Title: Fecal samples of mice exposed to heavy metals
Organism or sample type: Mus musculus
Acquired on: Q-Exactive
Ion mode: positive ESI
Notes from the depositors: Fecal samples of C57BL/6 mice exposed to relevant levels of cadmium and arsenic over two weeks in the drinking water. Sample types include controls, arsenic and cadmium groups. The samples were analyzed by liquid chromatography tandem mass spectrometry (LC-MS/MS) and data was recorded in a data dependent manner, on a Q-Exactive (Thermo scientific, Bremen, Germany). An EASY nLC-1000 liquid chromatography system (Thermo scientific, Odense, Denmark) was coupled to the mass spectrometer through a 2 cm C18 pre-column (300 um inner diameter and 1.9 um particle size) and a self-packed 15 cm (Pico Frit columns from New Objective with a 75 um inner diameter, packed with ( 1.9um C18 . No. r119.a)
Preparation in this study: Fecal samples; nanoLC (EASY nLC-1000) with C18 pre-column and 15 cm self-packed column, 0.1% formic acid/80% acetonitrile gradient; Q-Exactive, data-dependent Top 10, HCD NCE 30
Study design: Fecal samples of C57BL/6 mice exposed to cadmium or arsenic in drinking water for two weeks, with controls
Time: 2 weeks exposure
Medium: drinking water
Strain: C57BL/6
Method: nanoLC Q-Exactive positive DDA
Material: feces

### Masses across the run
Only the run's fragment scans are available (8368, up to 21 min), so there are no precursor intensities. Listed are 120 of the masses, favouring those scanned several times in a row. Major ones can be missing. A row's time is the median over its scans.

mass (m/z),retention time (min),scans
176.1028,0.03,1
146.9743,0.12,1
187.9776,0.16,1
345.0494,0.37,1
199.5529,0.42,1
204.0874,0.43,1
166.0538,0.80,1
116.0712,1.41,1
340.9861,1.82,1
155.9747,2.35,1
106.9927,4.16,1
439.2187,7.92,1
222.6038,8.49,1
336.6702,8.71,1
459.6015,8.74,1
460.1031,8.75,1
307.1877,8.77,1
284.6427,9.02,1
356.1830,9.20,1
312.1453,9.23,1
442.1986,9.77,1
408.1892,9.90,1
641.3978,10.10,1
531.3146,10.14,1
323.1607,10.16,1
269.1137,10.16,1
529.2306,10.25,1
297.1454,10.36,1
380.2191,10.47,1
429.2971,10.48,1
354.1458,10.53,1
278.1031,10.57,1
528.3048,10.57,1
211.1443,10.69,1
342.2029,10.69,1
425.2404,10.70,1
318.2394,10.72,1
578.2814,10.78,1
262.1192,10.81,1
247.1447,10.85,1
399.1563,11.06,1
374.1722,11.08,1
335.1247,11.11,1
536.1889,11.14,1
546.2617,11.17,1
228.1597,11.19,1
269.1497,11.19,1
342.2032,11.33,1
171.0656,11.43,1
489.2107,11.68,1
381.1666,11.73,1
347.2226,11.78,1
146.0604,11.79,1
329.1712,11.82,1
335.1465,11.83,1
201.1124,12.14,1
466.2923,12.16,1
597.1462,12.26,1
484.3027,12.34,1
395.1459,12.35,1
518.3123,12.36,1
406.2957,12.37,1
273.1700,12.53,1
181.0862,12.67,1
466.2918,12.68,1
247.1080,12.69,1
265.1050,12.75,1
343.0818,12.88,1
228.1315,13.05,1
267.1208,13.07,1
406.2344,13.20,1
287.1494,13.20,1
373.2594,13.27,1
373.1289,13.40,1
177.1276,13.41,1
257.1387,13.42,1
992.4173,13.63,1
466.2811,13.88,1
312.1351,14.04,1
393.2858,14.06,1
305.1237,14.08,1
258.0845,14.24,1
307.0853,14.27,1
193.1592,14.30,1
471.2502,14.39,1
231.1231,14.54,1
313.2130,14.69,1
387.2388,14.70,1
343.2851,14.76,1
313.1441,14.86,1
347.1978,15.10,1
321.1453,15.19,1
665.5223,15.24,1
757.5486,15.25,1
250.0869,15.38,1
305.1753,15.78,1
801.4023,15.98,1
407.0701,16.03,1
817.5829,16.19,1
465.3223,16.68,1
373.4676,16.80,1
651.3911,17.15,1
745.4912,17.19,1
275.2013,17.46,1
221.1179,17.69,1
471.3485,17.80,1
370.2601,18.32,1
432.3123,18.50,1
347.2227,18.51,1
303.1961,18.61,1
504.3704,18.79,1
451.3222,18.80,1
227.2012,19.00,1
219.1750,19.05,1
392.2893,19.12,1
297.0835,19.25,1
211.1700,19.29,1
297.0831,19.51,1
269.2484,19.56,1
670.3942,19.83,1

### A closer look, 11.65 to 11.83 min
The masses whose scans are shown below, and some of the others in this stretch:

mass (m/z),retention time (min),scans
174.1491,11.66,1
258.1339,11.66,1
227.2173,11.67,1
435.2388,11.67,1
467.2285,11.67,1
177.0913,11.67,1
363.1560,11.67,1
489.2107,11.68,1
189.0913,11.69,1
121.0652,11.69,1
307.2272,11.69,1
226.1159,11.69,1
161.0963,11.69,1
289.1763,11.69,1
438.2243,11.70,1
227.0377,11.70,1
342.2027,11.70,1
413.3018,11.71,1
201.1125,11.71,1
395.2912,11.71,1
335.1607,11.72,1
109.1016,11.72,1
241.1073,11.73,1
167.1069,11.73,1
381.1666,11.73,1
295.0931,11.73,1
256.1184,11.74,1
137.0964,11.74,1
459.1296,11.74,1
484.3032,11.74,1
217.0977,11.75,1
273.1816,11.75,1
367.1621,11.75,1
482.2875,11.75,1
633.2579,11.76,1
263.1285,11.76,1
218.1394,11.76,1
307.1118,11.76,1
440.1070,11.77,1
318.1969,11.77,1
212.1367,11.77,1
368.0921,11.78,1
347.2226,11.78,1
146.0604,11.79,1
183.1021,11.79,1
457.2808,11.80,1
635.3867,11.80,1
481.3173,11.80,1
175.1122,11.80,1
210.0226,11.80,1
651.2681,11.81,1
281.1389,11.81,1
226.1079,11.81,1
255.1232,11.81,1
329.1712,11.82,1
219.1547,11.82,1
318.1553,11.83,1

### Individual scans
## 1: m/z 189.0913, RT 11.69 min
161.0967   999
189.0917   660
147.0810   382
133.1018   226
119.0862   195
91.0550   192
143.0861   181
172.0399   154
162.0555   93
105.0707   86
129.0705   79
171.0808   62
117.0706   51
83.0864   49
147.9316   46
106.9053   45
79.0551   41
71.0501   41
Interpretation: Composition C12H13O2+; not identified further.
Peaks:
- 71.0501 = C4H7O+
- 79.0551 = C6H7+
- 91.0550 = C7H7+ (loss of C5H6O2)
- 105.0707 = C8H9+ (loss of C4H4O2)
- 117.0706 = C9H9+ (loss of C3H4O2)
- 119.0862 = C9H11+ (loss of C3H2O2)
- 129.0705 = C10H9+ (loss of C2H4O2)
- 133.1018 = C10H13+ (loss of C2O2)
- 143.0861 = C11H11+ (loss of CH2O2)
- 147.0810 = C10H11O+ (loss of C2H2O)
- 161.0967 = C11H13O+ (loss of CO)
- 171.0808 = C12H11O+ (loss of H2O)
- 189.0917 = precursor

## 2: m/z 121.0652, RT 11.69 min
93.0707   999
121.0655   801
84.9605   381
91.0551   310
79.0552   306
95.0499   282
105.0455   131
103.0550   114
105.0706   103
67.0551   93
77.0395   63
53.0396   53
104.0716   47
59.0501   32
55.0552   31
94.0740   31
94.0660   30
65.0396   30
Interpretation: Composition C8H9O+; not identified further. May be an in-source fragment.
Peaks:
- 53.0396 = C4H5+ (loss of C4H4O)
- 67.0551 = C5H7+ (loss of C3H2O)
- 77.0395 = C6H5+ (loss of C2H4O)
- 79.0552 = C6H7+ (loss of C2H2O)
- 91.0551 = C7H7+ (loss of CH2O)
- 93.0707 = C7H9+ (loss of CO)
- 95.0499 = C6H7O+ (loss of C2H2)
- 103.0550 = C8H7+ (loss of H2O)
- 121.0655 = precursor

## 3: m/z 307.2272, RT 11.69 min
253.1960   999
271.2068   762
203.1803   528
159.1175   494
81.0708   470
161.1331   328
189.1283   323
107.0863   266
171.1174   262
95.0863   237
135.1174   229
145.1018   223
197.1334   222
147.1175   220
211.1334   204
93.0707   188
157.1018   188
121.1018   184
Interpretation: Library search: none. No formula scored well. Neutral losses: 2 H2O to 271.2068, 3 H2O to 253.1960. By mass alone: 161.1331 C12H17+, 159.1175 C12H15+, 147.1175 C11H15+, 145.1018 C11H13+, 135.1174 C10H15+, 121.1018 C9H13+, 107.0863 C8H11+, 95.0863 C7H11+, 93.0707 C7H9+, 81.0708 C6H9+.

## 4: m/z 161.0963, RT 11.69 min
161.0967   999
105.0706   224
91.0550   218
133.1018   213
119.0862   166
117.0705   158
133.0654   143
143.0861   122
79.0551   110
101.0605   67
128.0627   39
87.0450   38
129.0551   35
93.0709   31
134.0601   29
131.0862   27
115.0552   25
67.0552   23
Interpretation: Composition C11H13O+; not identified further.
Peaks:
- 67.0552 = C5H7+ (loss of C6H6O)
- 79.0551 = C6H7+ (loss of C5H6O)
- 91.0550 = C7H7+ (loss of C4H6O)
- 93.0709 = C7H9+ (loss of C4H4O)
- 105.0706 = C8H9+ (loss of C3H4O)
- 115.0552 = C9H7+ (loss of C2H6O)
- 117.0705 = C9H9+ (loss of C2H4O)
- 119.0862 = C9H11+ (loss of C2H2O)
- 128.0627 = C10H8+•
- 131.0862 = C10H11+ (loss of CH2O)
- 133.0654 = C9H9O+ (loss of C2H4)
- 133.1018 = C10H13+ (loss of CO)
- 143.0861 = C11H11+ (loss of H2O)
- 161.0967 = precursor

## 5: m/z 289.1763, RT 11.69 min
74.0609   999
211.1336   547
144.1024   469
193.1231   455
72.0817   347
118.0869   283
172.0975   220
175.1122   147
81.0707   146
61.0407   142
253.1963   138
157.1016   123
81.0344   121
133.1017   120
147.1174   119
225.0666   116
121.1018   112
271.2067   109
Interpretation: Ion formula probably C13H25N2O5+.
Peaks:
- 72.0817 = C4H10N+
- 74.0609 = C3H8NO+
- 81.0344 = C5H5O+
- 81.0707 = C6H9+
- 118.0869 = C5H12NO2+
- 121.1018 = C9H13+
- 133.1017 = C10H13+
- 144.1024 = C7H14NO2+
- 147.1174 = C11H15+
- 157.1016 = C12H13+
- 172.0975 = C8H14NO3+
- 175.1122 = C12H15O+
- 193.1231 = C12H17O2+
- 211.1336 = C12H19O3+ (loss of CH6N2O2)

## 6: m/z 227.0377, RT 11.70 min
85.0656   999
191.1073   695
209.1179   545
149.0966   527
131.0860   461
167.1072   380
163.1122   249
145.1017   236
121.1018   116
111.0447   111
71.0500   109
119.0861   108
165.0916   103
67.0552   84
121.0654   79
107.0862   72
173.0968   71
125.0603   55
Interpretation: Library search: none. No formula scored well. By mass alone: 131.0860 C10H11+, 125.0603 C7H9O2+, 121.0654 C8H9O+, 119.0861 C9H11+, 111.0447 C6H7O2+, 107.0862 C8H11+, 85.0656 C5H9O+, 71.0500 C4H7O+, 67.0552 C5H7+.

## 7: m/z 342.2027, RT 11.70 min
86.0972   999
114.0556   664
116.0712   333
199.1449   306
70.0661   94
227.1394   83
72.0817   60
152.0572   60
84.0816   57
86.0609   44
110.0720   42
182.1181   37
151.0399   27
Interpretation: C16H28N3O5+; most likely C16H27N3O5 as [M+H]+. No structure assigned.
Peaks:
- 70.0661 = C4H8N+
- 72.0817 = C4H10N+
- 84.0816 = C5H10N+
- 86.0609 = C4H8NO+
- 86.0972 = C5H12N+
- 110.0720 = C5H8N3+
- 114.0556 = C5H8NO2+
- 116.0712 = C5H10NO2+
- 199.1449 = C10H19N2O2+
- 227.1394 = C11H19N2O3+
Chance of each structure for C16H27N3O5 [M+H]+:
- CCC(C)C(NC(=O)C(C)NC(C)=O)C(=O)N1CCCC1C(=O)O (in silico), p=0.13
- none of these, p=0.87

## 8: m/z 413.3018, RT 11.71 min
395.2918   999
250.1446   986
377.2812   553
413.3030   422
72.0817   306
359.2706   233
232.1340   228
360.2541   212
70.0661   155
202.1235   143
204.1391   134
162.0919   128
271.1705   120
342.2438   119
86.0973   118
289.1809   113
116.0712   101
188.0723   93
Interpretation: C22H41N2O5+; most likely C22H40N2O5 as [M+H]+. No structure assigned.
Peaks:
- 70.0661 = C4H8N+
- 72.0817 = C4H10N+
- 86.0973 = C5H12N+
- 116.0712 = C5H10NO2+
- 162.0919 = C10H12NO+
- 188.0723 = C11H10NO2+
- 202.1235 = C13H16NO+
- 204.1391 = C13H18NO+
- 342.2438 = C22H32NO2+
- 359.2706 = C22H35N2O2+ (loss of 3 H2O)
- 360.2541 = C22H34NO3+ (loss of 2 H2O + NH3)
- 377.2812 = C22H37N2O3+ (loss of 2 H2O)
- 395.2918 = C22H39N2O4+ (loss of H2O)
- 413.3030 = precursor

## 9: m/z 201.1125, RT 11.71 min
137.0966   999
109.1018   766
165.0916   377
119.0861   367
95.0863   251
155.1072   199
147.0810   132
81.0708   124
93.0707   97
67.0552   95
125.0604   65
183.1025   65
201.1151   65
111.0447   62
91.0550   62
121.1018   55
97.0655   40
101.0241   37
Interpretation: Composition C10H17O4+; not identified further.
Peaks:
- 67.0552 = C5H7+
- 81.0708 = C6H9+
- 91.0550 = C7H7+
- 93.0707 = C7H9+
- 95.0863 = C7H11+
- 109.1018 = C8H13+ (loss of C2H4O4)
- 111.0447 = C6H7O2+ (loss of C4H10O2)
- 119.0861 = C9H11+
- 121.1018 = C9H13+ (loss of CH4O4)
- 125.0604 = C7H9O2+ (loss of C3H8O2)
- 137.0966 = C9H13O+ (loss of CH2O2 + H2O)
- 147.0810 = C10H11O+ (loss of 3 H2O)
- 155.1072 = C9H15O2+ (loss of CH2O2)
- 165.0916 = C10H13O2+ (loss of 2 H2O)
- 183.1025 = C10H15O3+ (loss of H2O)
- 201.1151 = precursor

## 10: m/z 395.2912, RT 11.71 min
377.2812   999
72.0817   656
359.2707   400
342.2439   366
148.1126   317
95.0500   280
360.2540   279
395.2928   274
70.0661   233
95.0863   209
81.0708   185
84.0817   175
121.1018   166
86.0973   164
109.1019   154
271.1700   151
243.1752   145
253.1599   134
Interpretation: Comes out with scan 8, and the two masses fit one molecule, C22H40N2O5, as [M+H]+ there and [M+H-H2O]+ here. So this ion is probably C22H39N2O4+.
Peaks:
- 70.0661 = C4H8N+
- 72.0817 = C4H10N+
- 81.0708 = C6H9+
- 84.0817 = C5H10N+
- 86.0973 = C5H12N+
- 95.0500 = C6H7O+
- 95.0863 = C7H11+
- 109.1019 = C8H13+
- 121.1018 = C9H13+
- 148.1126 = C10H14N+
- 342.2439 = C22H32NO2+ (loss of 2 H2O + NH3)
- 359.2707 = C22H35N2O2+ (loss of 2 H2O)
- 360.2540 = C22H34NO3+ (loss of H2O + NH3)
- 377.2812 = C22H37N2O3+ (loss of H2O)
- 395.2928 = precursor

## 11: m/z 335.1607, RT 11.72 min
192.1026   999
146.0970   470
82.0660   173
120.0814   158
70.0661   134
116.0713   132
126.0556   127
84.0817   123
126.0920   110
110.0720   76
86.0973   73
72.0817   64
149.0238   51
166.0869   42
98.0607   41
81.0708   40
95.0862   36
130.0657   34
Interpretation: C17H23N2O5+; most likely C17H22N2O5 as [M+H]+. No structure assigned.
Peaks:
- 70.0661 = C4H8N+
- 72.0817 = C4H10N+
- 82.0660 = C5H8N+
- 84.0817 = C5H10N+
- 86.0973 = C5H12N+
- 98.0607 = C5H8NO+
- 116.0713 = C5H10NO2+
- 120.0814 = C8H10N+
- 126.0556 = C6H8NO2+
- 126.0920 = C7H12NO+
- 146.0970 = C10H12N+
- 149.0238 = C8H5O3+
- 166.0869 = C9H12NO2+
- 192.1026 = C11H14NO2+
Chance of each structure for C17H22N2O5 [M+H]+:
- CC(NC(Cc1ccccc1)C(=O)O)C(=O)N1CCCC1C(=O)O (in silico), p=0.12
- none of these, p=0.88

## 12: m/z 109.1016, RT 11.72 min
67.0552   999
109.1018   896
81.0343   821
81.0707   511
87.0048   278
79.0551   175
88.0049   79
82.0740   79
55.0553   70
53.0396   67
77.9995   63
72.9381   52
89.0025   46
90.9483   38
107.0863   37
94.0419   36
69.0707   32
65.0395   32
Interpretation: Composition C8H13+; not identified further.
Peaks:
- 53.0396 = C4H5+ (loss of C4H8)
- 55.0553 = C4H7+ (loss of C4H6)
- 67.0552 = C5H7+ (loss of C3H6)
- 79.0551 = C6H7+ (loss of C2H6)
- 81.0707 = C6H9+ (loss of C2H4)
- 109.1018 = precursor

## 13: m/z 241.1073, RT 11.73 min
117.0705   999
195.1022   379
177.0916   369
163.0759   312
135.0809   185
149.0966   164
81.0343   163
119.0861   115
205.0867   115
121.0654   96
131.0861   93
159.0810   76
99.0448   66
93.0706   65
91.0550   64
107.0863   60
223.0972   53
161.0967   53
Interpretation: C12H17O5+; most likely C12H16O5 as [M+H]+. No structure assigned.
Peaks:
- 81.0343 = C5H5O+
- 91.0550 = C7H7+
- 93.0706 = C7H9+
- 99.0448 = C5H7O2+
- 107.0863 = C8H11+
- 117.0705 = C9H9+
- 119.0861 = C9H11+
- 121.0654 = C8H9O+
- 131.0861 = C10H11+
- 135.0809 = C9H11O+
- 149.0966 = C10H13O+ (loss of C2H4O4)
- 159.0810 = C11H11O+
- 161.0967 = C11H13O+ (loss of CH4O4)
- 163.0759 = C10H11O2+ (loss of C2H6O3)
- 177.0916 = C11H13O2+ (loss of CH2O2 + H2O)
- 195.1022 = C11H15O3+ (loss of CH2O2)
- 205.0867 = C12H13O3+ (loss of 2 H2O)
- 223.0972 = C12H15O4+ (loss of H2O)

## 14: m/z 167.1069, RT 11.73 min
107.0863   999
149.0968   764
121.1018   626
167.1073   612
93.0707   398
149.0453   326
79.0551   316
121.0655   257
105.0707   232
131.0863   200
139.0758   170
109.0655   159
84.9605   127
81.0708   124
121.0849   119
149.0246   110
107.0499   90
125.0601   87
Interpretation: Composition C10H15O2+; not identified further.
Peaks:
- 79.0551 = C6H7+ (loss of C4H8O2)
- 81.0708 = C6H9+ (loss of C4H6O2)
- 93.0707 = C7H9+ (loss of C3H6O2)
- 105.0707 = C8H9+ (loss of C2H6O2)
- 107.0499 = C7H7O+ (loss of C3H8O)
- 107.0863 = C8H11+ (loss of C2H4O2)
- 109.0655 = C7H9O+ (loss of C3H6O)
- 121.0655 = C8H9O+ (loss of C2H6O)
- 121.1018 = C9H13+ (loss of CH2O2)
- 125.0601 = C7H9O2+ (loss of C3H6)
- 131.0863 = C10H11+ (loss of 2 H2O)
- 139.0758 = C8H11O2+ (loss of C2H4)
- 149.0968 = C10H13O+ (loss of H2O)
- 167.1073 = precursor

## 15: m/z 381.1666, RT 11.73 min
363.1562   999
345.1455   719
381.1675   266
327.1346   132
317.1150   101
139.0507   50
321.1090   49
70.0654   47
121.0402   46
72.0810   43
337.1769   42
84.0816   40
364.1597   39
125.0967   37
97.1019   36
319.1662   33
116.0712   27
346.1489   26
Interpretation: Composition C18H25N2O7+; not identified further. Another ion of the same compound would help confirm this.
Peaks:
- 70.0654 = C4H8N+
- 72.0810 = C4H10N+
- 84.0816 = C5H10N+
- 121.0402 = C6H5N2O+
- 139.0507 = C6H7N2O2+
- 317.1150 = C16H17N2O5+
- 321.1090 = C15H17N2O6+ (loss of C3H8O)
- 327.1346 = C18H19N2O4+ (loss of 3 H2O)
- 337.1769 = C17H25N2O5+ (loss of CO2)
- 345.1455 = C18H21N2O5+ (loss of 2 H2O)
- 363.1562 = C18H23N2O6+ (loss of H2O)
- 381.1675 = precursor

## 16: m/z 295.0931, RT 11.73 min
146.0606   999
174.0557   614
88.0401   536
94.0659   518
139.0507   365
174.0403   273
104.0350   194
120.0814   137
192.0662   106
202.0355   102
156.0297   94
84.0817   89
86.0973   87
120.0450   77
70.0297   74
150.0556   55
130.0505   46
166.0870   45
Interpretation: Level 3: related to the [M+H]+ ion of a known compound, CC(=O)NC(CC(=O)c1ccccc1N)C(=O)O, with +CO2 (+43.9898 Da). Formula C13H14N2O6, [M+H]+. Suggests a carboxyl group added. The scaffold is a hypothesis.
Peaks:
- 70.0297 = C3H4NO+
- 88.0401 = C3H6NO2+
- 94.0659 = C6H8N+
- 104.0350 = C3H6NO3+
- 120.0450 = C7H6NO+
- 130.0505 = C5H8NO3+
- 146.0606 = C9H8NO+
- 150.0556 = C8H8NO2+
- 174.0403 = C6H8NO5+
- 174.0557 = C10H8NO2+
- 192.0662 = C10H10NO3+
- 202.0355 = C7H8NO6+ (loss of C6H7N)

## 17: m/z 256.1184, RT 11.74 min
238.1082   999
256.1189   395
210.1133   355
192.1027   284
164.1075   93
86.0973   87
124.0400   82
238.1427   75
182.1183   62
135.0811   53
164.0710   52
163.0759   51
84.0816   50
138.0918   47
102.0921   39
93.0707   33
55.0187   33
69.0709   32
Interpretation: C12H18NO5+; most likely C12H17NO5 as [M+H]+. No structure assigned.
Peaks:
- 84.0816 = C5H10N+
- 86.0973 = C5H12N+
- 124.0400 = C6H6NO2+
- 135.0811 = C9H11O+
- 138.0918 = C8H12NO+
- 163.0759 = C10H11O2+ (loss of C2H7NO3)
- 164.0710 = C9H10NO2+ (loss of C3H8O3)
- 164.1075 = C10H14NO+ (loss of C2H4O4)
- 182.1183 = C10H16NO2+ (loss of C2H2O3)
- 192.1027 = C11H14NO2+ (loss of CH2O2 + H2O)
- 210.1133 = C11H16NO3+ (loss of CH2O2)
- 238.1082 = C12H16NO4+ (loss of H2O)
- 256.1189 = precursor

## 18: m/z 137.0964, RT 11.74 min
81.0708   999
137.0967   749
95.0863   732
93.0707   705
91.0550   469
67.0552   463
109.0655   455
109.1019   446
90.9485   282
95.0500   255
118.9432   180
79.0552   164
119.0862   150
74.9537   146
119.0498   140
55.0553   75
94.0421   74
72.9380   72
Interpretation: Composition C9H13O+; not identified further.
Peaks:
- 55.0553 = C4H7+ (loss of C5H6O)
- 67.0552 = C5H7+ (loss of C4H6O)
- 79.0552 = C6H7+ (loss of C3H6O)
- 81.0708 = C6H9+ (loss of C3H4O)
- 91.0550 = C7H7+ (loss of C2H6O)
- 93.0707 = C7H9+ (loss of C2H4O)
- 95.0500 = C6H7O+ (loss of C3H6)
- 95.0863 = C7H11+ (loss of C2H2O)
- 109.0655 = C7H9O+ (loss of C2H4)
- 109.1019 = C8H13+ (loss of CO)
- 119.0862 = C9H11+ (loss of H2O)
- 137.0967 = precursor

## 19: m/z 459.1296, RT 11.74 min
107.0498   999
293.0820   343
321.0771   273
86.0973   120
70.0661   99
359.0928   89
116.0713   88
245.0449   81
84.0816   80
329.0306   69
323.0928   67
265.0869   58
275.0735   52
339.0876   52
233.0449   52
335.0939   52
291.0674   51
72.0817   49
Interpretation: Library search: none. Candidate ion formulas, none certain: C17H24N4O9P+ 0.09. By mass alone: 116.0713 C5H10NO2+, 107.0498 C7H7O+, 86.0973 C5H12N+, 84.0816 C5H10N+, 70.0661 C4H8N+.

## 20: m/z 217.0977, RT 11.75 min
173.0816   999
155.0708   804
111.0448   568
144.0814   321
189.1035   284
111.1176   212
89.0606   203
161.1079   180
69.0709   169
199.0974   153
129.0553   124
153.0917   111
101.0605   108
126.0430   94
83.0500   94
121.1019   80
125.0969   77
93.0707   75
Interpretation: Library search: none. No formula scored well. Neutral losses: CO to 189.1035. By mass alone: 161.1079 C10H13N2+, 144.0814 C10H10N+, 125.0969 C8H13O+, 121.1019 C9H13+, 111.1176 C8H15+, 111.0448 C6H7O2+, 93.0707 C7H9+, 83.0500 C5H7O+, 69.0709 C5H9+.

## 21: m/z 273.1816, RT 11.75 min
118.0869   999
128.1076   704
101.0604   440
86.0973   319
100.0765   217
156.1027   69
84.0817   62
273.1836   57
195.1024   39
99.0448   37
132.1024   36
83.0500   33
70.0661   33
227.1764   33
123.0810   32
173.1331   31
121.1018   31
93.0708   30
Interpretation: Ion formula probably C13H25N2O4+. Another ion of the same compound would help confirm this.
Peaks:
- 84.0817 = C5H10N+
- 86.0973 = C5H12N+
- 100.0765 = C5H10NO+
- 101.0604 = C5H9O2+
- 118.0869 = C5H12NO2+
- 128.1076 = C7H14NO+
- 156.1027 = C8H14NO2+
- 273.1836 = precursor

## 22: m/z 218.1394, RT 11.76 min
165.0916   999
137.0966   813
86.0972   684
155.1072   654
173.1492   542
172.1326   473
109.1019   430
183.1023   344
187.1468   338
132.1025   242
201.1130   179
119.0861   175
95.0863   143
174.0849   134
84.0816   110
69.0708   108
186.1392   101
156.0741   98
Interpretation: Composition C10H20NO4+; not identified further.
Peaks:
- 69.0708 = C5H9+
- 95.0863 = C7H11+
- 109.1019 = C8H13+
- 119.0861 = C9H11+
- 137.0966 = C9H13O+
- 155.1072 = C9H15O2+ (loss of CH5NO2)
- 165.0916 = C10H13O2+ (loss of 2 H2O + NH3)
- 183.1023 = C10H15O3+ (loss of H2O + NH3)
- 201.1130 = C10H17O4+ (loss of NH3)

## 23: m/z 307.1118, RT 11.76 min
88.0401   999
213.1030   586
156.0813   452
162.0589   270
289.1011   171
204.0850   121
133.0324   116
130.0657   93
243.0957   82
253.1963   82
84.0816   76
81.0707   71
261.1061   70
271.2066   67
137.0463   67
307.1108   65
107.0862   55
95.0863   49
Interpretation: Ion formula probably C15H19N2O3S+.
Peaks:
- 81.0707 = C6H9+
- 84.0816 = C5H10N+
- 88.0401 = C3H6NO2+
- 95.0863 = C7H11+
- 107.0862 = C8H11+
- 130.0657 = C9H8N+
- 133.0324 = C5H9O2S+
- 156.0813 = C11H10N+
- 162.0589 = C6H12NO2S+
- 204.0850 = C12H14NS+
- 213.1030 = C13H13N2O+ (loss of C2H6O2S)
- 243.0957 = C14H15N2S+ (loss of CH2O2 + H2O)
- 261.1061 = C14H17N2OS+ (loss of CH2O2)
- 289.1011 = C15H17N2O2S+ (loss of H2O)
- 307.1108 = precursor

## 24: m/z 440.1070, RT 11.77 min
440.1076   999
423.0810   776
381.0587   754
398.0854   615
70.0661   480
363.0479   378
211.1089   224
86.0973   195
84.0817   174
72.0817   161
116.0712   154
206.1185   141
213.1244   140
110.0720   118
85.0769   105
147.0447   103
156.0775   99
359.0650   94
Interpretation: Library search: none. Candidate ion formulas, none certain: C25H18N3O3S+ 0.49; C17H22N5O5S2+ 0.30; C14H23N3O11P+ 0.08. Neutral losses: NH3 to 423.0810. By mass alone: 156.0775 C6H10N3O2+, 116.0712 C5H10NO2+, 110.0720 C5H8N3+, 86.0973 C5H12N+, 85.0769 C4H9N2+, 84.0817 C5H10N+, 72.0817 C4H10N+, 70.0661 C4H8N+.

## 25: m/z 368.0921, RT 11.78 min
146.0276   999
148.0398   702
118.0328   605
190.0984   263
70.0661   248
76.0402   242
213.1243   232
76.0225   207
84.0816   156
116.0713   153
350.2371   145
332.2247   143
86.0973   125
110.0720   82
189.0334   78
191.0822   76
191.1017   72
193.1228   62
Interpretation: C15H18N3O6S+; most likely C15H17N3O6S as [M+H]+. No structure assigned.
Peaks:
- 70.0661 = C4H8N+
- 76.0225 = C2H6NS+
- 76.0402 = C2H6NO2+
- 84.0816 = C5H10N+
- 86.0973 = C5H12N+
- 110.0720 = C5H8N3+
- 116.0713 = C5H10NO2+
- 118.0328 = C4H8NOS+
- 146.0276 = C5H8NO2S+
- 148.0398 = C8H6NO2+
- 189.0334 = C6H9N2O3S+
- 190.0984 = C10H12N3O+
- 191.0822 = C10H11N2O2+
- 193.1228 = C12H17O2+
Chance of each structure for C15H17N3O6S [M+H]+:
- CC(=O)NC(CSC(=O)c1ccccc1NC=O)C(=O)NCC(=O)O (in silico), p=0.12
- none of these, p=0.88

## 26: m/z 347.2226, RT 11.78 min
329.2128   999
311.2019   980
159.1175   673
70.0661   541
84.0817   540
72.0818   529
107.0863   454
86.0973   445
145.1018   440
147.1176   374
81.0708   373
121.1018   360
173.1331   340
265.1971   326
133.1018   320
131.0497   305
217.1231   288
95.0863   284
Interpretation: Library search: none. No formula scored well. Neutral losses: H2O to 329.2128, 2 H2O to 311.2019. By mass alone: 173.1331 C13H17+, 159.1175 C12H15+, 147.1176 C11H15+, 145.1018 C11H13+, 133.1018 C10H13+, 121.1018 C9H13+, 107.0863 C8H11+, 95.0863 C7H11+, 86.0973 C5H12N+, 84.0817 C5H10N+, 81.0708 C6H9+, 72.0818 C4H10N+, 70.0661 C4H8N+.

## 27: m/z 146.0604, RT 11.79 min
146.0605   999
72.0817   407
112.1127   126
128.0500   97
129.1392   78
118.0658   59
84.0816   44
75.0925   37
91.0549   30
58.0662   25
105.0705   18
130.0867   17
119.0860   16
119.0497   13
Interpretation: Ion formula probably C9H8NO+. May be an in-source fragment.

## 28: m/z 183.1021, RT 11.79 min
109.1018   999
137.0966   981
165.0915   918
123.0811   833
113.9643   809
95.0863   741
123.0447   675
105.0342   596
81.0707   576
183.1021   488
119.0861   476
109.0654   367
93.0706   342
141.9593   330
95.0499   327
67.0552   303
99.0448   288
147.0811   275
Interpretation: Composition C10H15O3+; not identified further.
Peaks:
- 67.0552 = C5H7+
- 81.0707 = C6H9+
- 93.0706 = C7H9+ (loss of C3H6O3)
- 95.0499 = C6H7O+ (loss of C4H8O2)
- 95.0863 = C7H11+ (loss of C3H4O3)
- 99.0448 = C5H7O2+ (loss of C5H8O)
- 105.0342 = C7H5O+
- 109.0654 = C7H9O+ (loss of C3H6O2)
- 109.1018 = C8H13+ (loss of C2H2O3)
- 119.0861 = C9H11+ (loss of CH2O2 + H2O)
- 123.0447 = C7H7O2+ (loss of C3H8O)
- 123.0811 = C8H11O+ (loss of C2H4O2)
- 137.0966 = C9H13O+ (loss of CH2O2)
- 147.0811 = C10H11O+ (loss of 2 H2O)
- 165.0915 = C10H13O2+ (loss of H2O)
- 183.1021 = precursor

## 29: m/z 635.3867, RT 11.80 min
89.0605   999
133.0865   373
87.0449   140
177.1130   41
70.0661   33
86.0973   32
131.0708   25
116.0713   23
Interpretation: Likely HO-PEG14-OH, OCCOCCOCCOCCOCCOCCOCCOCCOCCOCCOCCOCCOCCOCCO (C28H58O15, [M+H]+).
Peaks:
- 87.0449 = C4H7O2+
- 89.0605 = C4H9O2+
- 133.0865 = C6H13O3+
- 177.1130 = C8H17O4+
Chance of each structure for C28H58O15 [M+H]+:
- HO-PEG14-OH, OCCOCCOCCOCCOCCOCCOCCOCCOCCOCCOCCOCCOCCOCCO, p=0.82
- none of these, p=0.18

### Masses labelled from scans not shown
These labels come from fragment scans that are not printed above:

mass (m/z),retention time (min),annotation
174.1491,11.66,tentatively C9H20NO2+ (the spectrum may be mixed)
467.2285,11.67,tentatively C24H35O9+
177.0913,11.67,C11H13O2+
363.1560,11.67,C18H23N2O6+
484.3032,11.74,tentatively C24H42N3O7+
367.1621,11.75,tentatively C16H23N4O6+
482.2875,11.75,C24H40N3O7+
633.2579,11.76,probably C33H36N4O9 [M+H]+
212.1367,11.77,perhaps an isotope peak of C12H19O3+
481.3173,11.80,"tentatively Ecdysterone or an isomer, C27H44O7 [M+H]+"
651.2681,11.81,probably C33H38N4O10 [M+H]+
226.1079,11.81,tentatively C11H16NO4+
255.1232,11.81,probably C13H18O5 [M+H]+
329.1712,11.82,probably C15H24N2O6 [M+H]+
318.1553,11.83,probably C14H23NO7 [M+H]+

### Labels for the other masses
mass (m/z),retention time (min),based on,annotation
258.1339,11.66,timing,probably [M+NH4]+ of the molecule that gives 241.1073 (C12H16O5)
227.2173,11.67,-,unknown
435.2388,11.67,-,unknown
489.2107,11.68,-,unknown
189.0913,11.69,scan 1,C12H13O2+
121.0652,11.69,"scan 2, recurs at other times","C8H9O+ (perhaps background, or a peak's tail)"
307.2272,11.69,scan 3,unknown
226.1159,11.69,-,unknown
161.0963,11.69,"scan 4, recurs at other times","C11H13O+ (perhaps background, or a peak's tail)"
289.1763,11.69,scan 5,tentatively C13H25N2O5+
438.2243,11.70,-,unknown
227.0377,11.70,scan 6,unknown
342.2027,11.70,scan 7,probably C16H27N3O5 [M+H]+
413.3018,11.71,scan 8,probably C22H40N2O5 [M+H]+
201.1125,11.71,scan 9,C10H17O4+
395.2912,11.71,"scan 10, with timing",probably [M+H-H2O]+ of the molecule that gives 413.3018 (C22H40N2O5)
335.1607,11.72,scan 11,probably C17H22N2O5 [M+H]+
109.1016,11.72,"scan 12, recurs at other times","C8H13+ (perhaps background, or a peak's tail)"
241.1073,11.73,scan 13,probably C12H16O5 [M+H]+
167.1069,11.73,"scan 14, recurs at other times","C10H15O2+ (perhaps background, or a peak's tail)"
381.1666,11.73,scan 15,probably C18H25N2O7+
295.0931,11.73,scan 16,probably C13H14N2O6 [M+H]+
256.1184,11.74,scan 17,probably C12H17NO5 [M+H]+
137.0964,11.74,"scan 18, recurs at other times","C9H13O+ (perhaps background, or a peak's tail)"
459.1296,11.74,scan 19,unknown
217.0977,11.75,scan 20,unknown
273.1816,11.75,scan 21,tentatively C13H25N2O4+
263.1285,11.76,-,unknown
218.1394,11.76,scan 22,C10H20NO4+
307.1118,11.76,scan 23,tentatively C15H19N2O3S+
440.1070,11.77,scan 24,unknown
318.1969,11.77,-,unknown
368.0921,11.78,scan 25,probably C15H17N3O6S [M+H]+
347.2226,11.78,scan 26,unknown
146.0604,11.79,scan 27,tentatively C9H8NO+
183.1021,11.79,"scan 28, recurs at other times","C10H15O3+ (perhaps background, or a peak's tail)"
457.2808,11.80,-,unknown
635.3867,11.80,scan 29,"likely HO-PEG14-OH, C28H58O15 [M+H]+, usually a lab contaminant"
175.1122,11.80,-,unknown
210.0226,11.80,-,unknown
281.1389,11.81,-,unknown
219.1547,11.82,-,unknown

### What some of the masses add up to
- At 11.71 min, 2 masses probably come from one molecule, C22H40N2O5: 413.3018 [M+H]+ and 395.2912 [M+H-H2O]+.
- At 11.73 min, 2 masses probably come from one molecule, C12H16O5: 241.1073 [M+H]+ and 258.1339 [M+NH4]+.